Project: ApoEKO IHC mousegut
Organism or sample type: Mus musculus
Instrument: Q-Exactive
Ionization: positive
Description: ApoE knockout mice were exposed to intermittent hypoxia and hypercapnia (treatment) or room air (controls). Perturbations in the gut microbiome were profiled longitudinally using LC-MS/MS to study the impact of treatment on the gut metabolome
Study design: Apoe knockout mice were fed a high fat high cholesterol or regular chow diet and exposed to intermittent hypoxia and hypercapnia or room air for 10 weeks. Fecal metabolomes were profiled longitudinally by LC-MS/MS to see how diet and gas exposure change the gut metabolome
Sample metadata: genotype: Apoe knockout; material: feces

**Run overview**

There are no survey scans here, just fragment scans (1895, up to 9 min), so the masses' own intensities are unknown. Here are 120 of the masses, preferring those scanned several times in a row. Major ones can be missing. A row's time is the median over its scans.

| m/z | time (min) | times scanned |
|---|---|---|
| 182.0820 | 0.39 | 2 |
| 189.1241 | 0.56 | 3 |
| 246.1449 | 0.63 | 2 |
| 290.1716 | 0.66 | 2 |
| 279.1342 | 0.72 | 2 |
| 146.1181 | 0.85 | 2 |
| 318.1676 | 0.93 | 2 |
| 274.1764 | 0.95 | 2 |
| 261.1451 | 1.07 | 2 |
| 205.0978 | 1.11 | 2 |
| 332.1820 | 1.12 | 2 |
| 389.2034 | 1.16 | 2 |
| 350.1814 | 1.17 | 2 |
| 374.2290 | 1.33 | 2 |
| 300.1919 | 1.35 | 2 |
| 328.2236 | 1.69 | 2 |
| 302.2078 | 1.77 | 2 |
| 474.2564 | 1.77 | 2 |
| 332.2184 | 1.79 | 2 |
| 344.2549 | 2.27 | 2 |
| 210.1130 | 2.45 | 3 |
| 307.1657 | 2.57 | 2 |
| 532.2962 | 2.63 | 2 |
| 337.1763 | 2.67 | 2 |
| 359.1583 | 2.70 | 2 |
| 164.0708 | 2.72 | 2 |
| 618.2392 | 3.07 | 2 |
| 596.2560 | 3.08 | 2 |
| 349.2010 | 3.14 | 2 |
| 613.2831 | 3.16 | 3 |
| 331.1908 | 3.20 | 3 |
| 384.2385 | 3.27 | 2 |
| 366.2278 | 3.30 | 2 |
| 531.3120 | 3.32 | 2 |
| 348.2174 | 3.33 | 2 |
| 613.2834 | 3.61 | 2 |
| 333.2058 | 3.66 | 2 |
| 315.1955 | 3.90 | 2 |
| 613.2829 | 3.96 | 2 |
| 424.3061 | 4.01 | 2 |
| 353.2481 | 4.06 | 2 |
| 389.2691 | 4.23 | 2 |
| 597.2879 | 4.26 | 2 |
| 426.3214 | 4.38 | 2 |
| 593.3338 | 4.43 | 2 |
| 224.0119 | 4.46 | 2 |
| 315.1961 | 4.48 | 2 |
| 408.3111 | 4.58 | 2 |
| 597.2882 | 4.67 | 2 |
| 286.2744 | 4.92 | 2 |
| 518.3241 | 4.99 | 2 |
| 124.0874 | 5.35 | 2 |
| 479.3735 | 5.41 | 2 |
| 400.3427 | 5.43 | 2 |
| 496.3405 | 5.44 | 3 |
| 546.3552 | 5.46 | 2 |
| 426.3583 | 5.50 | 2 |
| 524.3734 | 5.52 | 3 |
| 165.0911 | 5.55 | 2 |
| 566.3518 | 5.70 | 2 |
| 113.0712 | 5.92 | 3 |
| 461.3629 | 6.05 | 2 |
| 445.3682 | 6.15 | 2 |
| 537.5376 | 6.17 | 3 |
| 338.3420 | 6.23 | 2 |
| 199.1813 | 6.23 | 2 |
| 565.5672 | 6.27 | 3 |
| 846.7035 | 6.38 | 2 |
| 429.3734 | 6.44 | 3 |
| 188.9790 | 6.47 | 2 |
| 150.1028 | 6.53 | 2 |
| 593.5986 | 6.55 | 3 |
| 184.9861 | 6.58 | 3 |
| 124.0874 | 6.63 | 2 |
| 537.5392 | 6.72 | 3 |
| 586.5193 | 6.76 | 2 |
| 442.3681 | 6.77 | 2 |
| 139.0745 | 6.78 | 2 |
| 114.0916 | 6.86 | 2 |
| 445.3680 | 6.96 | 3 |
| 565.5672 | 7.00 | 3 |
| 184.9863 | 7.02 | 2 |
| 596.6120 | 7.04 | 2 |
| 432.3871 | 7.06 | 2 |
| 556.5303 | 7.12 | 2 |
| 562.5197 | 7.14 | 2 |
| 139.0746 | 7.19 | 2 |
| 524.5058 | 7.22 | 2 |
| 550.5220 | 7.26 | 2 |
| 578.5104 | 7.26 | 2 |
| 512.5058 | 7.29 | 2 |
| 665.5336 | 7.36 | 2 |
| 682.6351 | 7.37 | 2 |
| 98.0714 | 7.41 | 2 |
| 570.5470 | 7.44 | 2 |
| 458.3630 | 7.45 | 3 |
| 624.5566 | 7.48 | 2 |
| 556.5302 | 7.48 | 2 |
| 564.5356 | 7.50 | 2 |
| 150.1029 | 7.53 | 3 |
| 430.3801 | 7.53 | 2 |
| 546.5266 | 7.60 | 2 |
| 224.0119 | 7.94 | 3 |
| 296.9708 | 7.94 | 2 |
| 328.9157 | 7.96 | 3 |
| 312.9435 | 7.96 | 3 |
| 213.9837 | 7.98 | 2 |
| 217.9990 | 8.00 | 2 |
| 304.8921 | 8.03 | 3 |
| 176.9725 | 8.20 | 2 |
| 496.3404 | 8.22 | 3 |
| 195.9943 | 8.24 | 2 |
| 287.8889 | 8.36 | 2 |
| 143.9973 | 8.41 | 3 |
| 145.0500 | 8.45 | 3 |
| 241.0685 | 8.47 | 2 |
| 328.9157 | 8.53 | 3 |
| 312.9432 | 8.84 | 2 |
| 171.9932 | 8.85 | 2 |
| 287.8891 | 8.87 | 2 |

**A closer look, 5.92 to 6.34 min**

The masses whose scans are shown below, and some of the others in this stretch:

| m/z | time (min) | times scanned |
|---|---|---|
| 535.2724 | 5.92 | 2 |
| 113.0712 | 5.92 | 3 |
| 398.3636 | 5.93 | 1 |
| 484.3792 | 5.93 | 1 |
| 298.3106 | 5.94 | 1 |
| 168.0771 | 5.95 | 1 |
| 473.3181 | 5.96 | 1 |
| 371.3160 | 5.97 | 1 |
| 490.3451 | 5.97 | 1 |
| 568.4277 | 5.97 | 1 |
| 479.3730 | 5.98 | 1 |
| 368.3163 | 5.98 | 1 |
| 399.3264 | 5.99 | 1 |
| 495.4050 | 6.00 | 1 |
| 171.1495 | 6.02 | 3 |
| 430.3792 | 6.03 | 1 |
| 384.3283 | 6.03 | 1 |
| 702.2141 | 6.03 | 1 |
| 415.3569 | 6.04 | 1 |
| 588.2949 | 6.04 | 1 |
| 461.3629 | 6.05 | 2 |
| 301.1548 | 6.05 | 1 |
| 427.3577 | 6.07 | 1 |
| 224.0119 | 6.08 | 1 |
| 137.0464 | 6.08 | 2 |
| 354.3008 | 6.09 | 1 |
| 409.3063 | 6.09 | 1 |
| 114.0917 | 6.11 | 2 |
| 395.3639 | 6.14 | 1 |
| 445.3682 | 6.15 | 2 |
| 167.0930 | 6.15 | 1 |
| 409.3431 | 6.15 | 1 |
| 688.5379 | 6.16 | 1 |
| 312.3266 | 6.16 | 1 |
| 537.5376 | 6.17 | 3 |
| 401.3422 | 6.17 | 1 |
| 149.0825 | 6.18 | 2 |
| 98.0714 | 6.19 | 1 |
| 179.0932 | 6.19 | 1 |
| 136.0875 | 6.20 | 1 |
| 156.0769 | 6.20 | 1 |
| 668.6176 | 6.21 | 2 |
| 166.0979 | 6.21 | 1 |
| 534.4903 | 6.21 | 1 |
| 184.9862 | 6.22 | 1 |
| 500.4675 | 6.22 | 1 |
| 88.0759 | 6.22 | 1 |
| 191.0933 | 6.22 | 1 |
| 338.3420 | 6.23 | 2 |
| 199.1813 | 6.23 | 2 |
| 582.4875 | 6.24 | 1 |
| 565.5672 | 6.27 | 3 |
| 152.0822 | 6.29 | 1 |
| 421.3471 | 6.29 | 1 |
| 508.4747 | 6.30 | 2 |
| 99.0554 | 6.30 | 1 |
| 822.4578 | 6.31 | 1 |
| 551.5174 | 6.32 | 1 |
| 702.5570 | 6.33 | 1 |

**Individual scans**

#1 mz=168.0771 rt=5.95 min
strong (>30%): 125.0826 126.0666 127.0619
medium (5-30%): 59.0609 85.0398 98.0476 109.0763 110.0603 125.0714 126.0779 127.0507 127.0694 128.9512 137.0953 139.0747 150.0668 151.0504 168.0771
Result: C7H10N3O2+; most likely C7H9N3O2 as [M+H]+. No structure assigned.
Peaks:
  168.0771 C7H10N3O2+ precursor
  151.0504 C7H7N2O2+
  150.0668 C7H8N3O+
  127.0507 C5H7N2O2+
  126.0666 C5H8N3O+
  125.0714 C6H9N2O+
  110.0603 C6H8NO+
  109.0763 C6H9N2+
  85.0398 C3H5N2O+
  59.0609 C2H7N2+

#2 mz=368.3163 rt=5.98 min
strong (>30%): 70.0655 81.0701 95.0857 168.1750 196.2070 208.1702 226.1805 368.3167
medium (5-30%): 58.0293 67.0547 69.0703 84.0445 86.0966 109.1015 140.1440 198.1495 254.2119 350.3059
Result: Ion formula probably C22H42NO3+.
Peaks:
  368.3167 C22H42NO3+ precursor
  350.3059 C22H40NO2+
  254.2119 C15H28NO2+
  226.1805 C13H24NO2+
  208.1702 C13H22NO+
  198.1495 C11H20NO2+
  196.2070 C13H26N+
  168.1750 C11H22N+
  140.1440 C9H18N+
  109.1015 C8H13+
  95.0857 C7H11+
  86.0966 C5H12N+
  84.0445 C4H6NO+
  81.0701 C6H9+
  70.0655 C4H8N+
  69.0703 C5H9+
  67.0547 C5H7+
  58.0293 C2H4NO+

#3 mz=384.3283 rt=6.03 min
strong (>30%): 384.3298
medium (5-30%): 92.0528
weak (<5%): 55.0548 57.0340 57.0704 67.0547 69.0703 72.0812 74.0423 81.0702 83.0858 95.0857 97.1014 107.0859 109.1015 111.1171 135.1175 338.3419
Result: Fragments with one fitting formula: 135.1175 C10H15+, 111.1171 C8H15+, 109.1015 C8H13+, 107.0859 C8H11+, 97.1014 C7H13+, 95.0857 C7H11+, 83.0858 C6H11+, 81.0702 C6H9+, 72.0812 C4H10N+, 69.0703 C5H9+, 67.0547 C5H7+, 57.0704 C4H9+, 57.0340 C3H5O+, 55.0548 C4H7+.

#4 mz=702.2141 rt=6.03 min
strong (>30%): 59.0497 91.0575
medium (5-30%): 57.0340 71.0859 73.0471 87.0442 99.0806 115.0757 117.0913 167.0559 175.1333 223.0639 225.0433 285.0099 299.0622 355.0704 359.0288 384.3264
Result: Likely siloxane background ion.

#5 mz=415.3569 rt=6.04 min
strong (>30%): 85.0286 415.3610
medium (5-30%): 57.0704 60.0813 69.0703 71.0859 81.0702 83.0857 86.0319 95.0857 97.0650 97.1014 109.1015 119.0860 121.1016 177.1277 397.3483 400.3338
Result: Ion formula probably C28H47O2+.
Peaks:
  415.3610 C28H47O2+ precursor
  400.3338 C27H44O2+•
  397.3483 C28H45O+
  177.1277 C12H17O+
  121.1016 C9H13+
  119.0860 C9H11+
  109.1015 C8H13+
  97.1014 C7H13+
  97.0650 C6H9O+
  95.0857 C7H11+
  85.0286 C4H5O2+
  83.0857 C6H11+
  81.0702 C6H9+
  71.0859 C5H11+
  69.0703 C5H9+
  57.0704 C4H9+

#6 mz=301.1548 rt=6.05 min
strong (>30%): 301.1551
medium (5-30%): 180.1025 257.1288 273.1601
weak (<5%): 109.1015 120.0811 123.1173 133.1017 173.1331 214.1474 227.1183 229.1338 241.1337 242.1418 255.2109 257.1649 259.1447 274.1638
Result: Ion formula C17H21N2O3+; adduct and structure open. This scan alone may not settle the call.
Peaks:
  301.1551 C17H21N2O3+ precursor
  273.1601 C16H21N2O2+
  259.1447 C15H19N2O2+
  257.1649 C16H21N2O+
  257.1288 C15H17N2O2+
  242.1418 C15H18N2O+•
  241.1337 C15H17N2O+
  229.1338 C14H17N2O+
  227.1183 C14H15N2O+
  214.1474 C14H18N2+•
  180.1025 C10H14NO2+
  173.1331 C13H17+
  133.1017 C10H13+
  123.1173 C9H15+
  120.0811 C8H10N+
  109.1015 C8H13+

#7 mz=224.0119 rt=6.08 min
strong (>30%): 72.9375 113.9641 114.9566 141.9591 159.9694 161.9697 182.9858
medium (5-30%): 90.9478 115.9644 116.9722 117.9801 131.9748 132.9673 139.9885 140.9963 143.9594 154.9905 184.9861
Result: Likely inorganic or metal-containing ion.

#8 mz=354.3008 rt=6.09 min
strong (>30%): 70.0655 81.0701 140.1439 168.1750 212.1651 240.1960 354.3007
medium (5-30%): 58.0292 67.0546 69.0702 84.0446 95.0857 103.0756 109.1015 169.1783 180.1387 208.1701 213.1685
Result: Ion formula C21H40NO3+; adduct and structure open.
Peaks:
  354.3007 C21H40NO3+ precursor
  240.1960 C14H26NO2+
  212.1651 C12H22NO2+
  208.1701 C13H22NO+
  180.1387 C11H18NO+
  168.1750 C11H22N+
  140.1439 C9H18N+
  109.1015 C8H13+
  103.0756 C5H11O2+
  95.0857 C7H11+
  84.0446 C4H6NO+
  81.0701 C6H9+
  70.0655 C4H8N+
  69.0702 C5H9+
  67.0546 C5H7+
  58.0292 C2H4NO+

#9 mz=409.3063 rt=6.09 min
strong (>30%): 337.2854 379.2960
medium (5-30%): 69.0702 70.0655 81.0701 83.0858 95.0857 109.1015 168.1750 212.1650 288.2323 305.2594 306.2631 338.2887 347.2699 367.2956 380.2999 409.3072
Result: Ion formula probably C23H41N2O4+.
Peaks:
  409.3072 C23H41N2O4+ precursor
  379.2960 C22H39N2O3+
  367.2956 C21H39N2O3+
  347.2699 C21H35N2O2+
  337.2854 C20H37N2O2+
  305.2594 C19H33N2O+
  288.2323 C19H30NO+
  212.1650 C12H22NO2+
  168.1750 C11H22N+
  109.1015 C8H13+
  95.0857 C7H11+
  83.0858 C6H11+
  81.0701 C6H9+
  70.0655 C4H8N+
  69.0702 C5H9+

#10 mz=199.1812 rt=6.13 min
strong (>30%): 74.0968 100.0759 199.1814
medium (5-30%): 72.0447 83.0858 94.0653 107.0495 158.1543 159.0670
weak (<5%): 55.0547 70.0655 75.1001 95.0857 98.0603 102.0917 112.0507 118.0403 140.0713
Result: C11H23N2O+; most likely C11H22N2O as [M+H]+. No structure assigned. Likely class: Organic carbonic acids and derivatives.
Chance of each structure for C11H22N2O [M+H]+:
  3-cyclohexyl-1,1-diethylurea, CCN(CC)C(=O)NC1CCCCC1 36%
  1,1-diethyl-3-(1-methylcyclopentyl)urea, CCN(CC)C(=O)NC1(C)CCCC1 4%
  something else 60%
Peaks:
  199.1814 C11H23N2O+ precursor
  158.1543 C9H20NO+
  107.0495 C7H7O+
  100.0759 C5H10NO+
  94.0653 C6H8N+
  83.0858 C6H11+
  74.0968 C4H12N+
  72.0447 C3H6NO+
  70.0655 C4H8N+

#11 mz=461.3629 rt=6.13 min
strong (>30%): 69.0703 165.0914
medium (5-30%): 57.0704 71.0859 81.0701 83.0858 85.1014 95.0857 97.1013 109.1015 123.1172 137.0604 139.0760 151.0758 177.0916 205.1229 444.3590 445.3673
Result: Ion formula C29H49O4+; adduct and structure open. This scan alone may not settle the call.
Peaks:
  205.1229 C13H17O2+
  177.0916 C11H13O2+
  165.0914 C10H13O2+
  151.0758 C9H11O2+
  139.0760 C8H11O2+
  137.0604 C8H9O2+
  123.1172 C9H15+
  109.1015 C8H13+
  97.1013 C7H13+
  95.0857 C7H11+
  85.1014 C6H13+
  83.0858 C6H11+
  81.0701 C6H9+
  71.0859 C5H11+
  69.0703 C5H9+
  57.0704 C4H9+

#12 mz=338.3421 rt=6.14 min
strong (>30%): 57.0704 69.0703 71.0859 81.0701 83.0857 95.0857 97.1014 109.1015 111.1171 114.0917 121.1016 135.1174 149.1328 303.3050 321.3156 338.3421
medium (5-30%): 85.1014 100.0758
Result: C22H44NO+; most likely C22H43NO as [M+H]+. No structure assigned. Likely class: Fatty Acyls.
Peaks:
  338.3421 C22H44NO+ precursor
  321.3156 C22H41O+
  303.3050 C22H39+
  149.1328 C11H17+
  135.1174 C10H15+
  121.1016 C9H13+
  114.0917 C6H12NO+
  111.1171 C8H15+
  109.1015 C8H13+
  100.0758 C5H10NO+
  97.1014 C7H13+
  95.0857 C7H11+
  85.1014 C6H13+
  83.0857 C6H11+
  81.0701 C6H9+
  71.0859 C5H11+
  69.0703 C5H9+
  57.0704 C4H9+

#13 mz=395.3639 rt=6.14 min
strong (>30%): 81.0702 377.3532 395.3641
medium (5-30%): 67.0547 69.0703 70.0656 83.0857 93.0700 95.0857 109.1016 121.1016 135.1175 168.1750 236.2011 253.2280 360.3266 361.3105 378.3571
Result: Ion formula probably C24H47N2O2+.
Peaks:
  395.3641 C24H47N2O2+ precursor
  377.3532 C24H45N2O+
  360.3266 C24H42NO+
  253.2280 C15H29N2O+
  236.2011 C15H26NO+
  168.1750 C11H22N+
  135.1175 C10H15+
  121.1016 C9H13+
  109.1016 C8H13+
  95.0857 C7H11+
  93.0700 C7H9+
  83.0857 C6H11+
  81.0702 C6H9+
  70.0656 C4H8N+
  69.0703 C5H9+
  67.0547 C5H7+

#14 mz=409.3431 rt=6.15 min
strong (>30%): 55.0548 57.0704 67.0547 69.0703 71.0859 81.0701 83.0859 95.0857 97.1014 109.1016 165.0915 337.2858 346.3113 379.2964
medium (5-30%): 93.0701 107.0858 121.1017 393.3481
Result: Ion formula C24H45N2O3+; adduct and structure open.
Peaks:
  379.2964 C22H39N2O3+
  346.3113 C23H40NO+
  337.2858 C20H37N2O2+
  165.0915 C10H13O2+
  121.1017 C9H13+
  109.1016 C8H13+
  107.0858 C8H11+
  97.1014 C7H13+
  95.0857 C7H11+
  93.0701 C7H9+
  83.0859 C6H11+
  81.0701 C6H9+
  71.0859 C5H11+
  69.0703 C5H9+
  67.0547 C5H7+
  57.0704 C4H9+
  55.0548 C4H7+

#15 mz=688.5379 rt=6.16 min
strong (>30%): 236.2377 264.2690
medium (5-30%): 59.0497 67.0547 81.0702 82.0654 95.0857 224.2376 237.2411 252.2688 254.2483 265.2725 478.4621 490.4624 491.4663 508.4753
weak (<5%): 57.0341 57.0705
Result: Likely the lipid HexCer 32:1;O3 (C38H73NO9, [M+H]+).
Peaks:
  508.4753 C32H62NO3+
  490.4624 C32H60NO2+
  478.4621 C31H60NO2+
  264.2690 C18H34N+
  254.2483 C16H32NO+
  252.2688 C17H34N+
  236.2377 C16H30N+
  224.2376 C15H30N+
  95.0857 C7H11+
  82.0654 C5H8N+
  81.0702 C6H9+
  67.0547 C5H7+
  59.0497 C3H7O+
  57.0705 C4H9+
  57.0341 C3H5O+

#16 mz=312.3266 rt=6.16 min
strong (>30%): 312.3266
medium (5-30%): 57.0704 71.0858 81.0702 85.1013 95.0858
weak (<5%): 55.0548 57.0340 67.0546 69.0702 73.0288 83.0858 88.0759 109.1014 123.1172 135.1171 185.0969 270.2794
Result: C20H42NO+; most likely C20H41NO as [M+H]+. No structure assigned.
Peaks:
  312.3266 C20H42NO+ precursor
  270.2794 C17H36NO+
  135.1171 C10H15+
  123.1172 C9H15+
  109.1014 C8H13+
  95.0858 C7H11+
  88.0759 C4H10NO+
  85.1013 C6H13+
  83.0858 C6H11+
  81.0702 C6H9+
  71.0858 C5H11+
  69.0702 C5H9+
  67.0546 C5H7+
  57.0704 C4H9+
  57.0340 C3H5O+
  55.0548 C4H7+

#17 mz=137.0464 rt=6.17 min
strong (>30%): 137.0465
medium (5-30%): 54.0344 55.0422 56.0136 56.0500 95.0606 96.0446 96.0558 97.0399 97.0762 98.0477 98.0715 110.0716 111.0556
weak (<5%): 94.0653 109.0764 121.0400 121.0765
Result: C5H5N4O+; most likely C5H4N4O as [M+H]+. No structure assigned.

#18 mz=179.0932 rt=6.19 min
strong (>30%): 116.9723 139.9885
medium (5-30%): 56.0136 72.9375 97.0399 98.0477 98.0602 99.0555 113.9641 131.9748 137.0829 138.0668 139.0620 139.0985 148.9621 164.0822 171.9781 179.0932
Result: Ion formula probably C8H11N4O+. Another ion of the same compound would help confirm this. Some main peaks are unassigned, so the spectrum may be mixed.

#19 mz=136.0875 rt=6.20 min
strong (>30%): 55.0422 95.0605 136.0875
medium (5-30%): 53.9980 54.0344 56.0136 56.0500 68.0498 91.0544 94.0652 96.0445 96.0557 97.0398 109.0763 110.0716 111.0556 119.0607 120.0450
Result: Ion formula probably C7H10N3+.
Peaks:
  136.0875 C7H10N3+ precursor
  119.0607 C7H7N2+
  110.0716 C5H8N3+
  109.0763 C6H9N2+
  96.0557 C4H6N3+
  95.0605 C5H7N2+
  94.0652 C6H8N+
  68.0498 C4H6N+
  56.0500 C3H6N+
  54.0344 C3H4N+

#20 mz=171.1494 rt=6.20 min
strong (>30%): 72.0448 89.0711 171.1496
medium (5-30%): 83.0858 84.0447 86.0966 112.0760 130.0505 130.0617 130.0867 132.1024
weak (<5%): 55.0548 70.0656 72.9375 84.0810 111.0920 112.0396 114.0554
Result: C9H19N2O+; most likely C9H18N2O as [M+H]+. No structure assigned.
Chance of each structure for C9H18N2O [M+H]+:
  3-Cyclohexyl-1,1-dimethylurea, CN(C)C(=O)NC1CCCCC1 45%
  something else 55%
Peaks:
  171.1496 C9H19N2O+ precursor
  112.0760 C6H10NO+
  89.0711 C3H9N2O+
  86.0966 C5H12N+
  84.0810 C5H10N+
  84.0447 C4H6NO+
  83.0858 C6H11+
  72.0448 C3H6NO+
  55.0548 C4H7+

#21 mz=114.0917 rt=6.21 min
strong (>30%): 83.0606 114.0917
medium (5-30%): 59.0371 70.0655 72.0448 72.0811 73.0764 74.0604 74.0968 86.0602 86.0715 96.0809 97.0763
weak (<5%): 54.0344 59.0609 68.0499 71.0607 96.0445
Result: C6H12NO+; most likely C6H11NO as [M+H]+. No structure assigned.
Chance of each structure for C6H11NO [M+H]+:
  Caprolactam, OC1=NCCCCC1 48%
  3-iminohexan-2-one, CCCC(=N)C(C)=O 6%
  something else 46%
Peaks:
  114.0917 C6H12NO+ precursor
  96.0809 C6H10N+
  86.0602 C4H8NO+
  74.0604 C3H8NO+
  72.0811 C4H10N+
  72.0448 C3H6NO+
  70.0655 C4H8N+
  68.0499 C4H6N+
  54.0344 C3H4N+

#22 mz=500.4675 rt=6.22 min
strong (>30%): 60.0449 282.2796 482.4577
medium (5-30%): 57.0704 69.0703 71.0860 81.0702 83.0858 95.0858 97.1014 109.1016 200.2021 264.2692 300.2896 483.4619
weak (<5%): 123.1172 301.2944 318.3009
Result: Tentatively the lipid Cer 30:0;O3 (C30H61NO4, [M+H]+).
Peaks:
  482.4577 C30H60NO3+
  318.3009 C18H40NO3+
  300.2896 C18H38NO2+
  282.2796 C18H36NO+
  264.2692 C18H34N+
  200.2021 C12H26NO+
  123.1172 C9H15+
  109.1016 C8H13+
  97.1014 C7H13+
  95.0858 C7H11+
  83.0858 C6H11+
  81.0702 C6H9+
  71.0860 C5H11+
  69.0703 C5H9+
  60.0449 C2H6NO+
  57.0704 C4H9+

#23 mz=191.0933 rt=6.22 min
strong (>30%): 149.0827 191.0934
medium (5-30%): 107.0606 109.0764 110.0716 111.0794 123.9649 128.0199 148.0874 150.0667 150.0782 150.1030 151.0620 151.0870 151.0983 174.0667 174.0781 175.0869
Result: Ion formula probably C9H11N4O+.
Peaks:
  191.0934 C9H11N4O+ precursor
  174.0667 C9H8N3O+
  151.0870 C8H11N2O+
  151.0620 C6H7N4O+
  150.0782 C8H10N2O+•
  150.0667 C7H8N3O+
  149.0827 C7H9N4+
  148.0874 C8H10N3+
  110.0716 C5H8N3+
  109.0764 C6H9N2+
  107.0606 C6H7N2+

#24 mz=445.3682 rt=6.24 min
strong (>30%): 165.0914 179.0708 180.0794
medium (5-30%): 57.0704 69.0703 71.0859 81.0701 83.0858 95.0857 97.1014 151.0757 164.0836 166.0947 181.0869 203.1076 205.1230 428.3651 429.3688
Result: C29H49O3+; most likely C29H48O3 as [M+H]+. No structure assigned. Likely class: Prenol lipids.
Chance of each structure for C29H48O3 [M+H]+:
  Cc1c(C)c2c(c(C=O)c1O)CCC(C)(CCCC(C)CCCC(C)CCCC(C)C)O2 5%
  Cc1c(C)c2c(c(C)c1O)C(=O)CC(C)(CCCC(C)CCCC(C)CCCC(C)C)O2 4%
  Cc1c(O)c(C=O)c(C)c2c1CCC(C)(CCCC(C)CCCC(C)CCCC(C)C)O2 4%
  something else 87%
Peaks:
  428.3651 C29H48O2+•
  205.1230 C13H17O2+
  203.1076 C13H15O2+
  181.0869 C10H13O3+
  180.0794 C10H12O3+•
  179.0708 C10H11O3+
  165.0914 C10H13O2+
  164.0836 C10H12O2+•
  151.0757 C9H11O2+
  97.1014 C7H13+
  95.0857 C7H11+
  83.0858 C6H11+
  81.0701 C6H9+
  71.0859 C5H11+
  69.0703 C5H9+
  57.0704 C4H9+

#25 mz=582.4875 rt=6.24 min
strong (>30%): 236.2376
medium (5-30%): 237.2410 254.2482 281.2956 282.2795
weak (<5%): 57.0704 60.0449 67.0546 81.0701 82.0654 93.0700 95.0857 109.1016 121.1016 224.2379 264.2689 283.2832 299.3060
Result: Ion formula probably C36H65NNaO3+. Another ion of the same compound would help confirm this.
Peaks:
  282.2795 C18H36NO+
  254.2482 C16H32NO+
  236.2376 C16H30N+
  224.2379 C15H30N+
  95.0857 C7H11+
  82.0654 C5H8N+

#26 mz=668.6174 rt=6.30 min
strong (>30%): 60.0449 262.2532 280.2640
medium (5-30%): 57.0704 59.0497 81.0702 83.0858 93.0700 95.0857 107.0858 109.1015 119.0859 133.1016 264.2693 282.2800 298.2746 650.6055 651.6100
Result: C41H82NO5+; most likely C41H81NO5 as [M+H]+. No structure assigned. This scan alone may not settle the call.
Peaks:
  298.2746 C18H36NO2+
  282.2800 C18H36NO+
  280.2640 C18H34NO+
  264.2693 C18H34N+
  262.2532 C18H32N+
  133.1016 C10H13+
  119.0859 C9H11+
  109.1015 C8H13+
  107.0858 C8H11+
  95.0857 C7H11+
  93.0700 C7H9+
  83.0858 C6H11+
  81.0702 C6H9+
  60.0449 C2H6NO+
  59.0497 C3H7O+
  57.0704 C4H9+

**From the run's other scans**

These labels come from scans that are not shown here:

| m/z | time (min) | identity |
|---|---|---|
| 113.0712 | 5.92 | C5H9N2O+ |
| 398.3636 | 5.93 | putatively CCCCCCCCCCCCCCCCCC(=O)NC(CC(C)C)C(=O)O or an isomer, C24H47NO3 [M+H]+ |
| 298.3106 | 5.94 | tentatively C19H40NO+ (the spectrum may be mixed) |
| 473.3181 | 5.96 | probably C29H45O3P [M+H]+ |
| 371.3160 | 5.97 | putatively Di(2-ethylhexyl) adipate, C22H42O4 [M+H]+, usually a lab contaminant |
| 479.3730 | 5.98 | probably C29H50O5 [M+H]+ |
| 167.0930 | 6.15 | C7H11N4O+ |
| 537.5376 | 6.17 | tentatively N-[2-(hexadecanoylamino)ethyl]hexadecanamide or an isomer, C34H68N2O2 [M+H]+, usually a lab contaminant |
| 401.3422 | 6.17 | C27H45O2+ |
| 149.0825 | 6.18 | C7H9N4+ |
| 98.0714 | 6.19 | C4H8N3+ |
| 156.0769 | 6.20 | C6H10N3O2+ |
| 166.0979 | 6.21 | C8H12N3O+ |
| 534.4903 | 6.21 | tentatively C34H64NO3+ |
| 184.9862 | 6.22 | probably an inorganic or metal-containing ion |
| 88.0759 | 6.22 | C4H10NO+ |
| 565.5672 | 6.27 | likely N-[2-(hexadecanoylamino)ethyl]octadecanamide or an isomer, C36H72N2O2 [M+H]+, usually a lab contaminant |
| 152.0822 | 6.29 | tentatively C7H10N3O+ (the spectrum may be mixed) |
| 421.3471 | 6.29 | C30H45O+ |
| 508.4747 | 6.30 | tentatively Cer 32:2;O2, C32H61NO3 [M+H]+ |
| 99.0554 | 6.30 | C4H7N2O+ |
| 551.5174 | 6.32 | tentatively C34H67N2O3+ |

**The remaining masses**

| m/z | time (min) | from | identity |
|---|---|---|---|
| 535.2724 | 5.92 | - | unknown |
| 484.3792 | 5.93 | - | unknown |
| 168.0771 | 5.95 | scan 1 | probably C7H9N3O2 [M+H]+ |
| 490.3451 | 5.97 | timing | probably [M+NH4]+ of the molecule that gives 473.3181 (C29H45O3P) |
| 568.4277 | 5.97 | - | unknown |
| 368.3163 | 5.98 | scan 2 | tentatively C22H42NO3+ |
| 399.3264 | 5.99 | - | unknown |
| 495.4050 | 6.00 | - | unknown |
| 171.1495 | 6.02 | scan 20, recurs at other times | probably C9H18N2O [M+H]+ (perhaps background, or a peak's tail) |
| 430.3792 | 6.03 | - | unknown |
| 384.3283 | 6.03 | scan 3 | unknown |
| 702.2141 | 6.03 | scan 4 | probably a siloxane background ion |
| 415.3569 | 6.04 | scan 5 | tentatively C28H47O2+ |
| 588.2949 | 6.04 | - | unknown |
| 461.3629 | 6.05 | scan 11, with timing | probably [M+H-H2O]+ of the molecule that gives 479.3730 (C29H50O5) |
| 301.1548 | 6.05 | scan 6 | probably C17H21N2O3+ |
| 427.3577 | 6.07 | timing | probably [M+H-H2O]+ of the molecule that gives 445.3682 (C29H48O3) |
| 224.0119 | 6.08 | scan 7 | probably an inorganic or metal-containing ion |
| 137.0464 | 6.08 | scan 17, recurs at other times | probably C5H4N4O [M+H]+ (perhaps background, or a peak's tail) |
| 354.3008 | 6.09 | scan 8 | C21H40NO3+ |
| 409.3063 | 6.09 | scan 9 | tentatively C23H41N2O4+ |
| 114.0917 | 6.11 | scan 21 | probably C6H11NO [M+H]+ |
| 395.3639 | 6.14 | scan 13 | tentatively C24H47N2O2+ |
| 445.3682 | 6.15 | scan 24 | probably C29H48O3 [M+H]+ |
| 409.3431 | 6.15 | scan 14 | C24H45N2O3+ |
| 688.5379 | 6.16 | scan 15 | likely HexCer 32:1;O3, C38H73NO9 [M+H]+ |
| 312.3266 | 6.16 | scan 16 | probably C20H41NO [M+H]+ |
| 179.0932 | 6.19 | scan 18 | tentatively C8H11N4O+ (the spectrum may be mixed) |
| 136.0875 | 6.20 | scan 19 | tentatively C7H10N3+ |
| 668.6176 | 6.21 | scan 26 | probably C41H81NO5 [M+H]+ |
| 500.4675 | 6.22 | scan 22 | tentatively Cer 30:0;O3, C30H61NO4 [M+H]+ |
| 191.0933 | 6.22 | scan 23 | tentatively C9H11N4O+ |
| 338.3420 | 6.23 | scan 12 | probably C22H43NO [M+H]+ |
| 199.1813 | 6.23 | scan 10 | probably C11H22N2O [M+H]+ |
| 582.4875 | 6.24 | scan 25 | tentatively C36H65NNaO3+ |
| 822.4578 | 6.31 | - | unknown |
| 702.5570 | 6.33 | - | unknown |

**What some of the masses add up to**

- At 5.96 min, 2 masses probably come from one molecule, C29H45O3P: 473.3181 [M+H]+ and 490.3451 [M+NH4]+.
- At 5.98 min, 2 masses probably come from one molecule, C29H50O5: 479.3730 [M+H]+ and 461.3629 [M+H-H2O]+.
- At 6.15 min, 2 masses probably come from one molecule, C29H48O3: 445.3682 [M+H]+ and 427.3577 [M+H-H2O]+.